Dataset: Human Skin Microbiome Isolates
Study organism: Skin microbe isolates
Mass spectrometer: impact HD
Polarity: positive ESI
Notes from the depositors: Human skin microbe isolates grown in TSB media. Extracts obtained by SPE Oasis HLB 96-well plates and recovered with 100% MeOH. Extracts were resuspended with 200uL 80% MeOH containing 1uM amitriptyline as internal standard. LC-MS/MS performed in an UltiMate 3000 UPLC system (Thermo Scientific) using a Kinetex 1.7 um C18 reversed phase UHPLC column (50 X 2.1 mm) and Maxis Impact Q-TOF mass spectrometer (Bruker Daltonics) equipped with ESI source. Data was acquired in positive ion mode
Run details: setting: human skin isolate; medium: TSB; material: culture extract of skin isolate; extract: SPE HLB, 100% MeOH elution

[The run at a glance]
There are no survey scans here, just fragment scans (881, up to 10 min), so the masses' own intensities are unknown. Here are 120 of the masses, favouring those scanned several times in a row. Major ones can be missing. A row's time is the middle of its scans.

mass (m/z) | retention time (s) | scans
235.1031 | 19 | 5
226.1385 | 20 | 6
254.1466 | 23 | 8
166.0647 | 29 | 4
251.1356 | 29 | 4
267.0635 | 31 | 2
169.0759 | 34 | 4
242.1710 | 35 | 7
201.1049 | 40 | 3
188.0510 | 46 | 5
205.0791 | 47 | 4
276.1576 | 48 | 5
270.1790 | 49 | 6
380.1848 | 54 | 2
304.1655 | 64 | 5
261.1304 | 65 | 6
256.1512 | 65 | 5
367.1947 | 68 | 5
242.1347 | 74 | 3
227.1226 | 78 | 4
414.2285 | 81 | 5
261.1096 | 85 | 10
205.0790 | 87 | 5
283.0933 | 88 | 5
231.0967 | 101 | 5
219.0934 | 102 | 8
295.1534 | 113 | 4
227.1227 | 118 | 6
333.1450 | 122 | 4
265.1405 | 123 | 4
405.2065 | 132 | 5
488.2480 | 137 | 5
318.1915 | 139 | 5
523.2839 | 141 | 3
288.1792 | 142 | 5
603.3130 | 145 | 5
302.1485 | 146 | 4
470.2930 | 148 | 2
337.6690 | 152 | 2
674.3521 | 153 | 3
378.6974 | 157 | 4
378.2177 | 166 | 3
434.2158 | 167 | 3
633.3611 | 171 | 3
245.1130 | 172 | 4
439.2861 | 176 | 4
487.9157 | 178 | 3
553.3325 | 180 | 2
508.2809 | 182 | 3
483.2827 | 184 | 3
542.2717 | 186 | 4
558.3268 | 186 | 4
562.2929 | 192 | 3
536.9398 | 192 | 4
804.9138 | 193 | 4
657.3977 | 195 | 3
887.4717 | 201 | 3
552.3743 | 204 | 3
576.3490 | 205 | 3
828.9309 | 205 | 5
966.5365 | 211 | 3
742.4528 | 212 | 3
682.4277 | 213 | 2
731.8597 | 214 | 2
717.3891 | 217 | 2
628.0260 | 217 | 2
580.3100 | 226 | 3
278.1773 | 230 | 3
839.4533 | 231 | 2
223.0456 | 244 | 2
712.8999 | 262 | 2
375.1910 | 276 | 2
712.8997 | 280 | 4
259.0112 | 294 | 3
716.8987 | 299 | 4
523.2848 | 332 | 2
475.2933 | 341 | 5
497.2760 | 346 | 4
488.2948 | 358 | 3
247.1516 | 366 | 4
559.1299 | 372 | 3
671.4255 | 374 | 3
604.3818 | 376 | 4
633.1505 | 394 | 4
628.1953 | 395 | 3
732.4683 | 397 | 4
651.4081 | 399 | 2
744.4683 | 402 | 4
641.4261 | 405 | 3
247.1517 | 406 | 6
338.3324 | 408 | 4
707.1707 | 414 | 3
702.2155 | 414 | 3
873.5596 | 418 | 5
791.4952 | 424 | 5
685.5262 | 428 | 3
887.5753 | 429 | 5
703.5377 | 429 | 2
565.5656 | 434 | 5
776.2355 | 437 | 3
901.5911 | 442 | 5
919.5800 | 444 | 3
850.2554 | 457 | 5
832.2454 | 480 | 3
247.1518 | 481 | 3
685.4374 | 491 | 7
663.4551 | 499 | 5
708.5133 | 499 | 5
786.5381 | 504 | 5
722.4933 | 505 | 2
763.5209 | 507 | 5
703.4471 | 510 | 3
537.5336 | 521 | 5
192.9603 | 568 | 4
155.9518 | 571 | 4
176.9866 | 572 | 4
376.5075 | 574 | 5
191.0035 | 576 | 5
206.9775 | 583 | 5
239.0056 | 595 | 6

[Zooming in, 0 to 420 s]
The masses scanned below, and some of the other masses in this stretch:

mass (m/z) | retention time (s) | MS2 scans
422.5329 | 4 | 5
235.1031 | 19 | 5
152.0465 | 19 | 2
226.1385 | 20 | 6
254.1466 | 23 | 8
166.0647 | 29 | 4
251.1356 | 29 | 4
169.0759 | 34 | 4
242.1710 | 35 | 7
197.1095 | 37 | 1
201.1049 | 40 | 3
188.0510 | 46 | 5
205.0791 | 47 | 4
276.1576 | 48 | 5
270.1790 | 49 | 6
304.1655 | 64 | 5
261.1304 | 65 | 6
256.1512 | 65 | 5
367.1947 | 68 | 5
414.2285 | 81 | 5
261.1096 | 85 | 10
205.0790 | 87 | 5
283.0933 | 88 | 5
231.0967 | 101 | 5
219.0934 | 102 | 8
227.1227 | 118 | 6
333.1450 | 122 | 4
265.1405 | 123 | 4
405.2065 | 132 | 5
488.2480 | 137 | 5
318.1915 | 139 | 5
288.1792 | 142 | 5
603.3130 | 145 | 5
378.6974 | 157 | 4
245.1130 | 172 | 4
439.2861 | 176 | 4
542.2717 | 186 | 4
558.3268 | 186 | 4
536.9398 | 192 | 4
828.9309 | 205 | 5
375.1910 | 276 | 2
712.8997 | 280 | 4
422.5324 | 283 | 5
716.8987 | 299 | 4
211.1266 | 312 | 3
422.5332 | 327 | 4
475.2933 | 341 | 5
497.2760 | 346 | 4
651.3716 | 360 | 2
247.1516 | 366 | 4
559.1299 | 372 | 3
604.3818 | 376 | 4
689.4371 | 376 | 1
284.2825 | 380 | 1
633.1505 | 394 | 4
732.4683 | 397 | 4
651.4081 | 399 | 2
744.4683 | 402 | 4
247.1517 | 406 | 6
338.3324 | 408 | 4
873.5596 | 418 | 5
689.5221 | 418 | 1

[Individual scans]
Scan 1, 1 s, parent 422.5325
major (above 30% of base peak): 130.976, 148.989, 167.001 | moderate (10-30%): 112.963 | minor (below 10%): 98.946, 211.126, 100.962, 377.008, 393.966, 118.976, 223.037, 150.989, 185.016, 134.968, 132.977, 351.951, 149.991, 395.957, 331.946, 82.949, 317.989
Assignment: Reads as inorganic or metal-containing ion. Estimated probability 0.80.

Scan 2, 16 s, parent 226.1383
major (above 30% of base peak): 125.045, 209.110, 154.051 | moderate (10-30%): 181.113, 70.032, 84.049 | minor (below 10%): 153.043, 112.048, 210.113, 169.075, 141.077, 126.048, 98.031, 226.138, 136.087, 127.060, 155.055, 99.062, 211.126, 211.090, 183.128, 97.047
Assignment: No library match. No confident formula. Mass differences fit NH3 to 209.110.

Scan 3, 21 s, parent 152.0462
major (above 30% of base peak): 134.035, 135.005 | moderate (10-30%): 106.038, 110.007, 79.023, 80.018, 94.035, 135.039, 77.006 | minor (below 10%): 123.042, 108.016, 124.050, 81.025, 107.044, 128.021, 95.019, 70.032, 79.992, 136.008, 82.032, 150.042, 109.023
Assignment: Tentative composition C6H6N3O2+. A better scan would help confirm this.

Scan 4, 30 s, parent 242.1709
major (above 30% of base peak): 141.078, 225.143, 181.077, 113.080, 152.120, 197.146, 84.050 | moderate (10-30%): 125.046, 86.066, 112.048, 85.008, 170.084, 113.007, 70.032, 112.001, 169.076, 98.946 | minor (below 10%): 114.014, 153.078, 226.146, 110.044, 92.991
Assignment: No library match. No confident formula. Mass differences fit NH3 to 225.143.

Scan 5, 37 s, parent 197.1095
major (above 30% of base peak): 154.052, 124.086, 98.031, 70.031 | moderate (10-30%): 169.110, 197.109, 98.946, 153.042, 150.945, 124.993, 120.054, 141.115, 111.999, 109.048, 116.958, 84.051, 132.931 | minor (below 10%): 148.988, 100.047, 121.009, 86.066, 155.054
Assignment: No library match. No confident formula.

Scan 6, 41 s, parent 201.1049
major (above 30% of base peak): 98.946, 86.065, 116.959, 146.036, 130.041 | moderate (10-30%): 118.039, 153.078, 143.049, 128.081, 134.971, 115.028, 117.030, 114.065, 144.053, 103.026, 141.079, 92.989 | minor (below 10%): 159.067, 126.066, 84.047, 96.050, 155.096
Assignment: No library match. No confident formula.

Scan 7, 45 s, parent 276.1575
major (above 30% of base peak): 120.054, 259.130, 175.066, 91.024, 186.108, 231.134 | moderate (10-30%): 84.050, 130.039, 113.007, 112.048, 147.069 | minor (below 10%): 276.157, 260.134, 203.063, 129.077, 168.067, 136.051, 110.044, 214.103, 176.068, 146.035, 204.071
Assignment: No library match. No confident formula. Mass differences fit NH3 to 259.130.

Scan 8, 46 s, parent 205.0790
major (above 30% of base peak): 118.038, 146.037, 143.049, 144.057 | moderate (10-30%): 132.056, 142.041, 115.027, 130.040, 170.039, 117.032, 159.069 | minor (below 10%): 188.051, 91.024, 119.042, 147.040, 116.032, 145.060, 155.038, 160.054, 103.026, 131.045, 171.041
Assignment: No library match. No confident formula.

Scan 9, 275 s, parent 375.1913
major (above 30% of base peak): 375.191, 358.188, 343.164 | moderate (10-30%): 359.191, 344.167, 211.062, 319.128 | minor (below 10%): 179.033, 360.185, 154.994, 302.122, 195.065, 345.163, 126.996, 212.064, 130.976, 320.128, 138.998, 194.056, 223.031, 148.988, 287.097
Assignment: Tentative composition C20H27N2O5+. Another ion of the same compound would help confirm this. Estimated probability 0.52.
Peaks: 375.191 = C20H27N2O5+ precursor | 358.188 = C20H26N2O4+• | 343.164 = C19H23N2O4+ | 211.062 = C13H9NO2+• | 195.065 = C10H11O4+

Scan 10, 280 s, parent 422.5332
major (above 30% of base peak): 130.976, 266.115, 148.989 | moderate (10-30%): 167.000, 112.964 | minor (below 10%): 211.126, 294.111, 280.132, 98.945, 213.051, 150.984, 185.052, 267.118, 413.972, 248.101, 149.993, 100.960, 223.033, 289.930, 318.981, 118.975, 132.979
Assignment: Reads as inorganic or metal-containing ion. A better scan would help confirm this. Estimated probability 0.78.

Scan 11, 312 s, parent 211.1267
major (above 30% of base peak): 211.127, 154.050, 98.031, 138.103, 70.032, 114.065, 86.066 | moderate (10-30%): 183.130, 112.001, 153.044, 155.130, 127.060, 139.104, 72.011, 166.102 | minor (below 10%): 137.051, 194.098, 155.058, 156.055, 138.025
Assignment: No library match. No confident formula.

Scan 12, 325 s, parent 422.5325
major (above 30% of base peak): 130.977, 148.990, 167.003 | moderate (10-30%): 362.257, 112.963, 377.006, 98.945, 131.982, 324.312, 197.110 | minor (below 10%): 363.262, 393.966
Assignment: Reads as inorganic or metal-containing ion. Estimated probability 0.80.

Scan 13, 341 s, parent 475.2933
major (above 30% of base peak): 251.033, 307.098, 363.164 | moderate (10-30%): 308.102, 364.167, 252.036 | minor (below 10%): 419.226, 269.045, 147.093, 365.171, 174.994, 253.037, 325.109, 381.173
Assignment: Tentative composition C26H35N8O+. Another ion of the same compound would help confirm this. Some main peaks are unassigned, so the spectrum may be mixed.

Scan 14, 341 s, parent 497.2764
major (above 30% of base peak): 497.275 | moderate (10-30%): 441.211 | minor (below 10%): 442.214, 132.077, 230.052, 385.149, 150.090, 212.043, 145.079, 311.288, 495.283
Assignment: Tentative composition C26H34N8NaO+. A better scan would help confirm this. Estimated probability 0.78.
Peaks: 497.275 = C26H34N8NaO+ precursor | 441.211 = C22H26N8NaO+ | 385.149 = C18H18N8NaO+

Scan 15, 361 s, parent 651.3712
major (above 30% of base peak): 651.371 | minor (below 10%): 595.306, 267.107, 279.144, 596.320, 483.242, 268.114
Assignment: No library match. No confident formula. Mass differences fit C4H8 to 595.306.

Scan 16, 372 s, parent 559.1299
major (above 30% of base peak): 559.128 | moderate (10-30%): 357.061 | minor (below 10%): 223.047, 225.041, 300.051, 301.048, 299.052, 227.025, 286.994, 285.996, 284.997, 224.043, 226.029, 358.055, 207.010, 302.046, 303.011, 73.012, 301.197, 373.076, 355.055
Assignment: Tentative composition C26H25ClN6NaO3S+. A better scan would help confirm this. Estimated probability 0.69.
Possible structures for C26H25ClN6O3S [M+Na]+ (probability): N#CCCN(C1CCCC1)S(=O)(=O)c1ccc(Nc2ncc3c(n2)-c2ccc(Cl)cc2NC(=O)C3)cc1 (0.08) | [C-]#[N+]CCN(C1CCCC1)S(=O)(=O)c1ccc(Nc2ncc3c(n2)-c2ccc(Cl)cc2NC(=O)C3)cc1 (0.03) | none of these (0.89)
Peaks: 559.128 = C26H25ClN6NaO3S+ precursor | 300.051 = C13H12ClN3NaO2+ | 299.052 = C20H11OS+ | 224.043 = C10H7N3NaO2+ | 207.010 = C5H8ClN4OS+

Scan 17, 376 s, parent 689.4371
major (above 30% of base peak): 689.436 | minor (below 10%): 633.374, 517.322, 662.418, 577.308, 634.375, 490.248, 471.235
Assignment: Tentative composition C34H67NaO10P+. A better scan would help confirm this.

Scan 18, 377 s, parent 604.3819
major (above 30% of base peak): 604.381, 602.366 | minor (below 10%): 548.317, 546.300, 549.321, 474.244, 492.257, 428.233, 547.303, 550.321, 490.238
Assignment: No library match. Formula candidates: C29H54N3O10+, score 0.09. Mass differences fit C4H8 to 548.317.

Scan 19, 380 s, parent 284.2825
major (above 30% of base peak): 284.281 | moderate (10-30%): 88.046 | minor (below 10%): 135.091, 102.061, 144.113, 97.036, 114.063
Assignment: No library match. No confident formula.

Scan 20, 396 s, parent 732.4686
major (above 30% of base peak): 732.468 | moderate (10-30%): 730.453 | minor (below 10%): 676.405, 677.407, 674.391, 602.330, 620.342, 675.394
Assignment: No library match. Formula candidates: C41H66NO10+, score 0.46. Mass differences fit C4H8 to 676.405.

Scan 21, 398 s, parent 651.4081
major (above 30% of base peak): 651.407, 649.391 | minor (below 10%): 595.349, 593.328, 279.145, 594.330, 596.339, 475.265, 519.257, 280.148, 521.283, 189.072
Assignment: Tentative composition C34H60NaO10+. A better scan would help confirm this.

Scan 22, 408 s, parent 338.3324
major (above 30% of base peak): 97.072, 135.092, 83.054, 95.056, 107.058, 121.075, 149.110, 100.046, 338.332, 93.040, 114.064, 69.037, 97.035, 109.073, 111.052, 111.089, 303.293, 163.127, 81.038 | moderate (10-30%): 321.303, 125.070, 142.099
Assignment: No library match. No confident formula. By mass alone: 135.092 C8H11N2+, 125.070 C6H9N2O+.

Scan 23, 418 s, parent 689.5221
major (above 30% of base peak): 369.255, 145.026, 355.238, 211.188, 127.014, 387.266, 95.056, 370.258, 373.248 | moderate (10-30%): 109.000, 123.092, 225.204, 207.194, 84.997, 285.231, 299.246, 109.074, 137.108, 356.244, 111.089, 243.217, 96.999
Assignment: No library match. No confident formula. By mass alone: 137.108 C8H13N2+, 123.092 C7H11N2+.

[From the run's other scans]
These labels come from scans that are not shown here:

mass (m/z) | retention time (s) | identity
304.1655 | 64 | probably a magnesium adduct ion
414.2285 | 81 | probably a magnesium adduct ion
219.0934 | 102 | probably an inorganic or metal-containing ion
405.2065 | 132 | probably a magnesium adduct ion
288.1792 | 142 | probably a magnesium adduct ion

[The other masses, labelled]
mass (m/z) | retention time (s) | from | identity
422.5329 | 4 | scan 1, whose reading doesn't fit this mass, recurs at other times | unlabelled (perhaps background, or a peak's tail)
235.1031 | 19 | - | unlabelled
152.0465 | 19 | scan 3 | tentatively C6H6N3O2+
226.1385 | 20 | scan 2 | unlabelled
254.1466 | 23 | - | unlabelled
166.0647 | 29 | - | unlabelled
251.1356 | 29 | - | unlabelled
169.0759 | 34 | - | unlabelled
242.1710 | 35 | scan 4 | unlabelled
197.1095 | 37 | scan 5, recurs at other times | unlabelled (perhaps background, or a peak's tail)
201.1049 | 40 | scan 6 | unlabelled
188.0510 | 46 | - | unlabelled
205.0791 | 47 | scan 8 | unlabelled
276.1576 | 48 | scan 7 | unlabelled
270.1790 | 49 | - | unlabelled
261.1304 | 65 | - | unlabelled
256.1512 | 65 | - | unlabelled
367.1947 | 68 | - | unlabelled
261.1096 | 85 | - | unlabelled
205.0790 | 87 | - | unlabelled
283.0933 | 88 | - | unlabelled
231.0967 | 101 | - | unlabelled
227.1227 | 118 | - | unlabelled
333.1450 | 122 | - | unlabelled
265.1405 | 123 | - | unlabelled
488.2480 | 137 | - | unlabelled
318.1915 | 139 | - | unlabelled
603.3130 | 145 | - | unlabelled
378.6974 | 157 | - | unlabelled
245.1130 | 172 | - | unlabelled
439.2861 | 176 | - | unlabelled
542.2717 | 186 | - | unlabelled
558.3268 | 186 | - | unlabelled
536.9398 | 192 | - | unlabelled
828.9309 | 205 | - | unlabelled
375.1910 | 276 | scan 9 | tentatively C20H27N2O5+
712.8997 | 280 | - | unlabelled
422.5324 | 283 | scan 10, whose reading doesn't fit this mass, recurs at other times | unlabelled (perhaps background, or a peak's tail)
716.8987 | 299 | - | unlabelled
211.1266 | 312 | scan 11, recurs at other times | unlabelled (perhaps background, or a peak's tail)
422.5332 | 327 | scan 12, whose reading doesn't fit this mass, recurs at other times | unlabelled (perhaps background, or a peak's tail)
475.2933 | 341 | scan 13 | tentatively C26H35N8O+ (the spectrum may be mixed)
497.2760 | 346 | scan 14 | tentatively C26H34N8NaO+
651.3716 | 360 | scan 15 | unlabelled
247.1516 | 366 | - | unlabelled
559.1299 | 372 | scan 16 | tentatively C26H25ClN6NaO3S+
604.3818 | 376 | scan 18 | unlabelled
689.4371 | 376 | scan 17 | tentatively C34H67NaO10P+
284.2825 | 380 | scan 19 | unlabelled
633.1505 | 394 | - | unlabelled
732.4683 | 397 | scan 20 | unlabelled
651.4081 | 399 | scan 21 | tentatively C34H60NaO10+
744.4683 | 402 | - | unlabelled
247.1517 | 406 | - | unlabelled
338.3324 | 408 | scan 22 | unlabelled
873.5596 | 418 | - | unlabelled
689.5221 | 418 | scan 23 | unlabelled